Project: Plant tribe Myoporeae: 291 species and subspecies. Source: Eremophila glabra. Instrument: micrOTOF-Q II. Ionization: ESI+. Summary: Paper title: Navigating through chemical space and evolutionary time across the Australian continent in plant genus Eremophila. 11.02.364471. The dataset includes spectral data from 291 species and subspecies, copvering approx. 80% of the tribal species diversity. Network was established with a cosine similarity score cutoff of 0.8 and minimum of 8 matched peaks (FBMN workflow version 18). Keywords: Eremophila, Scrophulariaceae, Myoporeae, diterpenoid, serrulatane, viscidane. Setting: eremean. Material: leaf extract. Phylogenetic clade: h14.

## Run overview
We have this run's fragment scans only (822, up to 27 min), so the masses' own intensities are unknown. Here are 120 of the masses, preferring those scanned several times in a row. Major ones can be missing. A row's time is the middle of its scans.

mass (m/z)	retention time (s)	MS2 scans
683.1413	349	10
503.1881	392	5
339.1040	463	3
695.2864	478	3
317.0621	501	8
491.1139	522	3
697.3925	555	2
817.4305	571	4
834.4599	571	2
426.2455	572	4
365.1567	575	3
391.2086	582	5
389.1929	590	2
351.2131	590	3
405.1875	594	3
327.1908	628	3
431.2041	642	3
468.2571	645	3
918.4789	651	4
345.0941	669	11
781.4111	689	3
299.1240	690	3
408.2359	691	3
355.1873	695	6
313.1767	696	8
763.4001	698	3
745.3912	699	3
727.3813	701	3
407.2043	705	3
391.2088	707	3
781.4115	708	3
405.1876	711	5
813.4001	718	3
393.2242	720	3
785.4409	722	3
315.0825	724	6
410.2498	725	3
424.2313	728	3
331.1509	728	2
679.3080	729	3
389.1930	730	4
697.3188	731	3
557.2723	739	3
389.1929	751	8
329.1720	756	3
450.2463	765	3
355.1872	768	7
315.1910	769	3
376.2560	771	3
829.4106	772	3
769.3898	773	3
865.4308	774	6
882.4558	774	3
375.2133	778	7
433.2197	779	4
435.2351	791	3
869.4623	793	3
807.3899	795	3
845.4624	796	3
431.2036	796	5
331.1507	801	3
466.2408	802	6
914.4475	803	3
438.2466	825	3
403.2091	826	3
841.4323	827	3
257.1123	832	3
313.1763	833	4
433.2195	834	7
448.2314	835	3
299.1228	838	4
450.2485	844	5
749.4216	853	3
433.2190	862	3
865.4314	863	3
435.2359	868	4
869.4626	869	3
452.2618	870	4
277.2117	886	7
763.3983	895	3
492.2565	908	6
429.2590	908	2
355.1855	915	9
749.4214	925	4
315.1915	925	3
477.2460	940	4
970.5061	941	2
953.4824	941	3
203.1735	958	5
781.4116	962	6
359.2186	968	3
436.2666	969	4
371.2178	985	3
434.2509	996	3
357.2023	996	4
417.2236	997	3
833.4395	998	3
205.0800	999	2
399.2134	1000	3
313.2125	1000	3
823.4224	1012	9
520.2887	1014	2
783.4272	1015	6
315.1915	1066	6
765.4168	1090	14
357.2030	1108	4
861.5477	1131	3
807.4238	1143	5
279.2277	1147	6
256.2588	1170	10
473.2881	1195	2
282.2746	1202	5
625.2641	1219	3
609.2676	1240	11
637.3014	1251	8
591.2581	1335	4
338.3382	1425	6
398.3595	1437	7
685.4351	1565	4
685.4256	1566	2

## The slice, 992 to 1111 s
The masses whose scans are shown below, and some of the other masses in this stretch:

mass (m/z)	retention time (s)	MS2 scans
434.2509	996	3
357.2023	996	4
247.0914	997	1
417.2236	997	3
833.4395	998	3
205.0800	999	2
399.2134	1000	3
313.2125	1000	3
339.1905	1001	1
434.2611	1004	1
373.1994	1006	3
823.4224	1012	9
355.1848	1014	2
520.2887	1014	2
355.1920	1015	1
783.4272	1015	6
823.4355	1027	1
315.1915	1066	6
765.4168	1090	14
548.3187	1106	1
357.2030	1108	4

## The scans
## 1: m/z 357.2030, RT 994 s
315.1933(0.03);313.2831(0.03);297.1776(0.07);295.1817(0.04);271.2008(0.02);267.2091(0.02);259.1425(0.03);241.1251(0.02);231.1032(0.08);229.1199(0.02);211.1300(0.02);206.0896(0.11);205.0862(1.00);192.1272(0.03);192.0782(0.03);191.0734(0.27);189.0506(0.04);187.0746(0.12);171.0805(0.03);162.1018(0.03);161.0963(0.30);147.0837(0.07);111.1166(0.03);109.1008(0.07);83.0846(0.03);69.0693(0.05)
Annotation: Best ion formula, uncertain: C22H29O4+. Confidence 0.51.
Fragment ions:
69.0693 C5H9+
109.1008 C8H13+
161.0963 C11H13O+
187.0746 C12H11O2+
205.0862 C12H13O3+
231.1032 C14H15O3+

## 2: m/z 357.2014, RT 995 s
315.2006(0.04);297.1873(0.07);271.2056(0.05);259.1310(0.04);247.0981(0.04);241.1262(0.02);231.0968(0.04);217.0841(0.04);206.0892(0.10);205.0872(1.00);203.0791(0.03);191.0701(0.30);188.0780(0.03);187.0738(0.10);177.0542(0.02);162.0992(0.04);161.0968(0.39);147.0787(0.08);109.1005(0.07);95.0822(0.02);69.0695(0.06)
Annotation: Best ion formula, uncertain: C22H29O4+. Confidence 0.51.
Fragment ions:
69.0695 C5H9+
109.1005 C8H13+
147.0787 C10H11O+
161.0968 C11H13O+
187.0738 C12H11O2+
191.0701 C11H11O3+
205.0872 C12H13O3+
217.0841 C13H13O3+
271.2056 C19H27O+ loss of C3H2O3
297.1873 C20H25O2+ loss of C2H4O2

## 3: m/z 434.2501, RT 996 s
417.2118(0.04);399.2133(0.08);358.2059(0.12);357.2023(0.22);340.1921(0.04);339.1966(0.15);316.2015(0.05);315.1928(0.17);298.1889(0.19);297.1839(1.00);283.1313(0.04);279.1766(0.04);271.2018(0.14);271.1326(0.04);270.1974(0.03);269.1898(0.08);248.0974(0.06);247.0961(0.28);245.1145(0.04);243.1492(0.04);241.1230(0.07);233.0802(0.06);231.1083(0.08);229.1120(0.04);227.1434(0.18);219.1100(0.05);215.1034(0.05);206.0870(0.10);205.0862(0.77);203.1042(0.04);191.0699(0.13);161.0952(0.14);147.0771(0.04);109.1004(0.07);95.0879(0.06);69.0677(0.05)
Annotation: Ion C24H36NO6+, likely [M+NH4]+ of C24H32O6; structure open. Confidence 0.97.
Fragment ions:
109.1004 C8H13+
161.0952 C11H13O+
191.0699 C11H11O3+
203.1042 C13H15O2+
205.0862 C12H13O3+
227.1434 C16H19O+
233.0802 C13H13O4+
241.1230 C16H17O2+
245.1145 C15H17O3+
247.0961 C14H15O4+
269.1898 C19H25O+
279.1766 C13H27O6+
297.1839 C20H25O2+
315.1928 C20H27O3+
339.1966 C22H27O3+
340.1921 C21H26NO3+
357.2023 C22H29O4+ loss of C2H7NO2
399.2133 C24H31O5+ loss of H2O + NH3

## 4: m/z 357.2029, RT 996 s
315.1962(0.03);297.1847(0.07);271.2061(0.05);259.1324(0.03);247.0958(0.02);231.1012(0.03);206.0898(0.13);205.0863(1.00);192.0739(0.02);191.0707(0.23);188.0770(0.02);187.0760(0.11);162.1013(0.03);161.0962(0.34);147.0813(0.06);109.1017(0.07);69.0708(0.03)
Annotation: Best ion formula, uncertain: C22H29O4+. Confidence 0.51.
Fragment ions:
109.1017 C8H13+
147.0813 C10H11O+
161.0962 C11H13O+
187.0760 C12H11O2+
191.0707 C11H11O3+
205.0863 C12H13O3+
271.2061 C19H27O+ loss of C3H2O3
297.1847 C20H25O2+ loss of C2H4O2

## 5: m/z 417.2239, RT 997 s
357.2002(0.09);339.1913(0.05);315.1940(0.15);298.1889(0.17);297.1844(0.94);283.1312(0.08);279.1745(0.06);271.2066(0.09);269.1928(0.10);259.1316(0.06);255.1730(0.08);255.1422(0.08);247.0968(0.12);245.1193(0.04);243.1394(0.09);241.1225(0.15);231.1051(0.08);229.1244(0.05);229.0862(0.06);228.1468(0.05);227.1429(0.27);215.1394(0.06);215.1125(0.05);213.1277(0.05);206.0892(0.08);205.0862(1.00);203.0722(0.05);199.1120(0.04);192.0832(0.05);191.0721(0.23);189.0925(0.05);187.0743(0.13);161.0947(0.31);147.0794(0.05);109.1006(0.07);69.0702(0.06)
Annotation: Comes out with scan 3, and together they fit one molecule, C24H32O6, as [M+NH4]+ there and [M+H]+ here. So this ion is probably C24H33O6+.
Fragment ions:
69.0702 C5H9+
109.1006 C8H13+
147.0794 C10H11O+
161.0947 C11H13O+
187.0743 C12H11O2+
189.0925 C12H13O2+
191.0721 C11H11O3+
199.1120 C14H15O+
203.0722 C12H11O3+
205.0862 C12H13O3+
213.1277 C15H17O+
227.1429 C16H19O+
229.0862 C14H13O3+
229.1244 C15H17O2+
241.1225 C16H17O2+
243.1394 C16H19O2+
245.1193 C15H17O3+
247.0968 C14H15O4+
255.1730 C18H23O+
259.1316 C16H19O3+
269.1928 C19H25O+
271.2066 C19H27O+
279.1745 C20H23O+
283.1312 C18H19O3+
297.1844 C20H25O2+
315.1940 C20H27O3+
339.1913 C22H27O3+ loss of C2H6O3

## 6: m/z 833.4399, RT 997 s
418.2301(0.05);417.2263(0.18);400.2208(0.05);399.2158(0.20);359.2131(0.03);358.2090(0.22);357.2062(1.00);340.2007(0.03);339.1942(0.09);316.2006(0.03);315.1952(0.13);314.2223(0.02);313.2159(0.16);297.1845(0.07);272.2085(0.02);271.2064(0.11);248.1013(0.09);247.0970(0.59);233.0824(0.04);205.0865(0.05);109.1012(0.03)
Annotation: Best ion formula, uncertain: C48H65O12+. This ion alone may not settle the call. Confidence 0.60.
Fragment ions:
205.0865 C12H13O3+
233.0824 C13H13O4+
247.0970 C14H15O4+
271.2064 C19H27O+
297.1845 C20H25O2+
313.2159 C21H29O2+
315.1952 C20H27O3+
339.1942 C22H27O3+
357.2062 C22H29O4+
399.2158 C24H31O5+
417.2263 C24H33O6+

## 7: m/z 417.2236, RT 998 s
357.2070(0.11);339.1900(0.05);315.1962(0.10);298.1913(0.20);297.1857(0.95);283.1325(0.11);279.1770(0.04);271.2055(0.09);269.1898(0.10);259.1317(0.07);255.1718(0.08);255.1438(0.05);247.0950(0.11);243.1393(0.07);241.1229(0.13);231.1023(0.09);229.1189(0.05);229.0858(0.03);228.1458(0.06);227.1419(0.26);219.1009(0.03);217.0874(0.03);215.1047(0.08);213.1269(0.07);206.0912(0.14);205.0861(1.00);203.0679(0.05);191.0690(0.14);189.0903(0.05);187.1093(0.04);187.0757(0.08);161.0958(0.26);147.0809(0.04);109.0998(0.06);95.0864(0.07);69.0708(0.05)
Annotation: Elutes with scan 3, and the two masses fit one molecule, C24H32O6, as [M+NH4]+ there and [M+H]+ here. So this ion is probably C24H33O6+.
Fragment ions:
69.0708 C5H9+
95.0864 C7H11+
109.0998 C8H13+
161.0958 C11H13O+
187.0757 C12H11O2+
189.0903 C12H13O2+
191.0690 C11H11O3+
203.0679 C12H11O3+
205.0861 C12H13O3+
213.1269 C15H17O+
215.1047 C14H15O2+
227.1419 C16H19O+
231.1023 C14H15O3+
241.1229 C16H17O2+
243.1393 C16H19O2+
247.0950 C14H15O4+
255.1718 C18H23O+
259.1317 C16H19O3+
269.1898 C19H25O+
271.2055 C19H27O+
283.1325 C18H19O3+
297.1857 C20H25O2+
315.1962 C20H27O3+
357.2070 C22H29O4+ loss of C2H4O2

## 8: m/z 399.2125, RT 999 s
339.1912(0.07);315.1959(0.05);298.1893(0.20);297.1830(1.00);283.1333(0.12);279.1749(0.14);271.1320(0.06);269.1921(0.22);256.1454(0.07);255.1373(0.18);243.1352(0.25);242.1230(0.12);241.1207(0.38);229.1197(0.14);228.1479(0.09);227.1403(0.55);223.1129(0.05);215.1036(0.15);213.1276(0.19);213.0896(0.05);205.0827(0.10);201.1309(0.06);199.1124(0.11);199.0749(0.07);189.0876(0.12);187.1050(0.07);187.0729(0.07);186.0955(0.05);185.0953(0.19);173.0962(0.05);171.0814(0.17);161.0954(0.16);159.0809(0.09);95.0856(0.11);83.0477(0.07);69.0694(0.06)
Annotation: Appears at about the same time as scan 3, and the two masses fit one molecule, C24H32O6, as [M+NH4]+ there and [M+H-H2O]+ here. The ion is then C24H31O5+.
Fragment ions:
69.0694 C5H9+
83.0477 C5H7O+
95.0856 C7H11+
159.0809 C11H11O+
161.0954 C11H13O+
171.0814 C12H11O+
173.0962 C12H13O+
185.0953 C13H13O+
199.0749 C13H11O2+
199.1124 C14H15O+
213.0896 C14H13O2+
213.1276 C15H17O+
223.1129 C16H15O+
227.1403 C16H19O+
229.1197 C15H17O2+
241.1207 C16H17O2+
243.1352 C16H19O2+
255.1373 C17H19O2+
269.1921 C19H25O+
271.1320 C17H19O3+
279.1749 C20H23O+
283.1333 C18H19O3+
297.1830 C20H25O2+
315.1959 C20H27O3+ loss of C4H4O2
339.1912 C22H27O3+ loss of C2H4O2

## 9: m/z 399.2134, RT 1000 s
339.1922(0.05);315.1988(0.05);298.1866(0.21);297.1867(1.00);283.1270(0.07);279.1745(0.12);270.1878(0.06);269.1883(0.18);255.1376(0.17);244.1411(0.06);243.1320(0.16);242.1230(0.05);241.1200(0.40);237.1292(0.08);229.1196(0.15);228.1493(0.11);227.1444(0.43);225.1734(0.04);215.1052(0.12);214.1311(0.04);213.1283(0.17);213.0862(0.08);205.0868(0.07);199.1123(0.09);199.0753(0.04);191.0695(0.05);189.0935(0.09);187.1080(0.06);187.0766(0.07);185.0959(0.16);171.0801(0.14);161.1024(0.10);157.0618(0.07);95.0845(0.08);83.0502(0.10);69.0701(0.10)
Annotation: Appears at about the same time as scan 3, and together they fit one molecule, C24H32O6, as [M+NH4]+ there and [M+H-H2O]+ here. So this ion is probably C24H31O5+.
Fragment ions:
69.0701 C5H9+
83.0502 C5H7O+
95.0845 C7H11+
171.0801 C12H11O+
185.0959 C13H13O+
187.0766 C12H11O2+
191.0695 C11H11O3+
199.0753 C13H11O2+
199.1123 C14H15O+
205.0868 C12H13O3+
213.1283 C15H17O+
215.1052 C14H15O2+
227.1444 C16H19O+
229.1196 C15H17O2+
237.1292 C17H17O+
241.1200 C16H17O2+
255.1376 C17H19O2+
269.1883 C19H25O+
279.1745 C20H23O+
297.1867 C20H25O2+
315.1988 C20H27O3+ loss of C4H4O2
339.1922 C22H27O3+ loss of C2H4O2

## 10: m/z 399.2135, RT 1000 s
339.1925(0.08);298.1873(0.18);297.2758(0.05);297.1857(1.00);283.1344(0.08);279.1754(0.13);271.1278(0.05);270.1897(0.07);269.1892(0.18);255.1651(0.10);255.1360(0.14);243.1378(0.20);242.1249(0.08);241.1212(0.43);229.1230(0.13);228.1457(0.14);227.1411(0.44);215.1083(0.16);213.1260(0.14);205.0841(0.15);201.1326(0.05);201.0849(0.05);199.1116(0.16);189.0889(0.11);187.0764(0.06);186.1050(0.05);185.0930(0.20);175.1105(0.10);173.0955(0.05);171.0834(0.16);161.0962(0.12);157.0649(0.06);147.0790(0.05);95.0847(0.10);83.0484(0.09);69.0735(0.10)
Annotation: Elutes with scan 3, and the two masses fit one molecule, C24H32O6, as [M+NH4]+ there and [M+H-H2O]+ here. So this ion is probably C24H31O5+.
Fragment ions:
83.0484 C5H7O+
95.0847 C7H11+
147.0790 C10H11O+
157.0649 C11H9O+
161.0962 C11H13O+
173.0955 C12H13O+
175.1105 C12H15O+
187.0764 C12H11O2+
189.0889 C12H13O2+
199.1116 C14H15O+
205.0841 C12H13O3+
213.1260 C15H17O+
215.1083 C14H15O2+
227.1411 C16H19O+
229.1230 C15H17O2+
241.1212 C16H17O2+
243.1378 C16H19O2+
255.1360 C17H19O2+
269.1892 C19H25O+
279.1754 C20H23O+
283.1344 C18H19O3+
297.1857 C20H25O2+
339.1925 C22H27O3+ loss of C2H4O2

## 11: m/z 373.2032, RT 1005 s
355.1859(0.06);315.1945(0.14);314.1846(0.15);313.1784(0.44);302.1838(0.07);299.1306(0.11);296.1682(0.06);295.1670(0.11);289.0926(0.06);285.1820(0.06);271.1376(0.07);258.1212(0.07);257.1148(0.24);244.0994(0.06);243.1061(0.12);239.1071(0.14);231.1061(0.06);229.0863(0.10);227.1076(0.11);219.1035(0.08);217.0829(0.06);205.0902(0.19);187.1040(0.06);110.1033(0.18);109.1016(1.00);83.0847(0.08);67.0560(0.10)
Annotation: Best ion formula, uncertain: C22H29O5+. Confidence 0.60.
Fragment ions:
67.0560 C5H7+
83.0847 C6H11+
109.1016 C8H13+
219.1035 C13H15O3+
227.1076 C15H15O2+
229.0863 C14H13O3+
239.1071 C16H15O2+
257.1148 C16H17O3+
285.1820 C19H25O2+ loss of C3H4O3
295.1670 C20H23O2+ loss of C2H6O3
299.1306 C18H19O4+ loss of C4H10O
313.1784 C20H25O3+ loss of C2H4O2
315.1945 C20H27O3+ loss of C2H2O2
355.1859 C22H27O4+ loss of H2O

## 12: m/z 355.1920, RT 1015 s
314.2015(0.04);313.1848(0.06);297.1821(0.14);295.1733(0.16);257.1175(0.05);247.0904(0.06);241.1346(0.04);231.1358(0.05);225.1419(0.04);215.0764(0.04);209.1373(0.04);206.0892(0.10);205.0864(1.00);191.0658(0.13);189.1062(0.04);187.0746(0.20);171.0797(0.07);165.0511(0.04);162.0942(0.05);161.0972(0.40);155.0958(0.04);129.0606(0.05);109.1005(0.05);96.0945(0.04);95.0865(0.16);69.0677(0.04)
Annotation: Best ion formula, uncertain: C22H27O4+. Confidence 0.69.
Fragment ions:
95.0865 C7H11+
109.1005 C8H13+
161.0972 C11H13O+
171.0797 C12H11O+
187.0746 C12H11O2+
205.0864 C12H13O3+
231.1358 C15H19O2+
257.1175 C16H17O3+ loss of C6H10O
297.1821 C20H25O2+ loss of C2H2O2

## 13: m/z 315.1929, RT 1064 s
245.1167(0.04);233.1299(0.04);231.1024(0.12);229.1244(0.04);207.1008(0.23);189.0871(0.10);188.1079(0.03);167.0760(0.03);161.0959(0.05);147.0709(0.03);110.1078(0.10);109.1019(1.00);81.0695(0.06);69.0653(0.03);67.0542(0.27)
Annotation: Best ion formula, uncertain: C20H27O3+. Confidence 0.79.
Fragment ions:
67.0542 C5H7+
81.0695 C6H9+
109.1019 C8H13+
161.0959 C11H13O+
207.1008 C12H15O3+
229.1244 C15H17O2+ loss of C5H10O
231.1024 C14H15O3+ loss of C6H12
245.1167 C15H17O3+ loss of C5H10

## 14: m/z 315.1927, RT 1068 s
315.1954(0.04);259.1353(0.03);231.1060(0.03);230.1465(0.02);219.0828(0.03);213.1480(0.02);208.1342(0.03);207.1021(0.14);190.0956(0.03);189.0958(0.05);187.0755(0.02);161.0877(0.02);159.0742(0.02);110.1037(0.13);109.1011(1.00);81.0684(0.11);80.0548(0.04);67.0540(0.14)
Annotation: Best ion formula, uncertain: C20H27O3+. Confidence 0.51.
Fragment ions:
67.0540 C5H7+
81.0684 C6H9+
109.1011 C8H13+
207.1021 C12H15O3+
315.1954 C20H27O3+ precursor

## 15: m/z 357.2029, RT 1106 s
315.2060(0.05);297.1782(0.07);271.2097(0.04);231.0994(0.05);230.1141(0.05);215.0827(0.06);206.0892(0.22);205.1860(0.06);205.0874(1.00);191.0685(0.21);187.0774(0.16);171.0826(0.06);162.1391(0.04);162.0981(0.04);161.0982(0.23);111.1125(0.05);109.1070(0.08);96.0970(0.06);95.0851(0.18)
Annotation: Best ion formula, uncertain: C22H29O4+. Confidence 0.51.
Fragment ions:
95.0851 C7H11+
187.0774 C12H11O2+
191.0685 C11H11O3+
205.0874 C12H13O3+
231.0994 C14H15O3+

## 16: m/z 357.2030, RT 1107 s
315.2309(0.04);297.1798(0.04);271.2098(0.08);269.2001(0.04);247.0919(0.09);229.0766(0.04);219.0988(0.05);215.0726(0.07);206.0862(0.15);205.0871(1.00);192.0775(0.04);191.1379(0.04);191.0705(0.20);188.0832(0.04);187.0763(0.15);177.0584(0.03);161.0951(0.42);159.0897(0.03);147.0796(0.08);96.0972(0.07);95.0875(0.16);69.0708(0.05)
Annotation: Best ion formula, uncertain: C22H29O4+. Confidence 0.51.
Fragment ions:
69.0708 C5H9+
147.0796 C10H11O+
161.0951 C11H13O+
187.0763 C12H11O2+
191.0705 C11H11O3+
205.0871 C12H13O3+
215.0726 C13H11O3+
219.0988 C13H15O3+

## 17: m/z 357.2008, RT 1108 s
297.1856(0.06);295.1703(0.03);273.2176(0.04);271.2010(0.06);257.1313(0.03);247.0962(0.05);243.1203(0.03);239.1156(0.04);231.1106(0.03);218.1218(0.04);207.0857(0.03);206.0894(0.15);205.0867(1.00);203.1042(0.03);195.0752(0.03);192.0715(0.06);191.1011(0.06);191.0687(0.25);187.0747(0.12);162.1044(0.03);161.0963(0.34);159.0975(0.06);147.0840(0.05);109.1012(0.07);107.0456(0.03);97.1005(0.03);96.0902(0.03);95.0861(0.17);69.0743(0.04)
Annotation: Best ion formula, uncertain: C22H29O4+. Confidence 0.51.
Fragment ions:
95.0861 C7H11+
109.1012 C8H13+
161.0963 C11H13O+
187.0747 C12H11O2+
191.0687 C11H11O3+
205.0867 C12H13O3+
247.0962 C14H15O4+
297.1856 C20H25O2+ loss of C2H4O2

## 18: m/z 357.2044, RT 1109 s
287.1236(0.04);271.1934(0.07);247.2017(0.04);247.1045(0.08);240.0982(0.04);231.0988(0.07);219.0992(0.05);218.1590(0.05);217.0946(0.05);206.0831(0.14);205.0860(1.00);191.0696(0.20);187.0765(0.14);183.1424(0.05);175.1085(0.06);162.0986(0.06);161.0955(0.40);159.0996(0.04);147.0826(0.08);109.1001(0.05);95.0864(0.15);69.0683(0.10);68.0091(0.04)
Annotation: Best ion formula, uncertain: C22H29O4+. Confidence 0.51.
Fragment ions:
69.0683 C5H9+
95.0864 C7H11+
109.1001 C8H13+
159.0996 C8H15O3+
161.0955 C11H13O+
187.0765 C12H11O2+
191.0696 C11H11O3+
205.0860 C12H13O3+
219.0992 C13H15O3+
231.0988 C14H15O3+

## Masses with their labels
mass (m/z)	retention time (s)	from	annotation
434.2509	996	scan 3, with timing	probably [M+NH4]+ of the molecule that gives 417.2236 (C24H32O6)
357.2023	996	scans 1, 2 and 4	tentatively C22H29O4+
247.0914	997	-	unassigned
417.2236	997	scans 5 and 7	probably C24H32O6 [M+H]+
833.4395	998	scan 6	tentatively C48H65O12+
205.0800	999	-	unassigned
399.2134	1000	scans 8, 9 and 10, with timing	probably [M+H-H2O]+ of the molecule that gives 417.2236 (C24H32O6)
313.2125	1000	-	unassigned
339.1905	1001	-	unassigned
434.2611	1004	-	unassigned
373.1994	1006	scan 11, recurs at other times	tentatively C22H29O5+ (perhaps background, or a peak's tail)
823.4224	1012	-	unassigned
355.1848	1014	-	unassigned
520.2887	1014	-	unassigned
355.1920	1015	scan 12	tentatively C22H27O4+
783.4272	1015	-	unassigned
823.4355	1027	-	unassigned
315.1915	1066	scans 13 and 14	tentatively C20H27O3+
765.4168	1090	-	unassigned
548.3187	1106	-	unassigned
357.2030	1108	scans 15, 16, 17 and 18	tentatively C22H29O4+

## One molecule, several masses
- At 997 s, 3 masses probably come from one molecule, C24H32O6: 417.2236 [M+H]+, 434.2509 [M+NH4]+ and 399.2134 [M+H-H2O]+.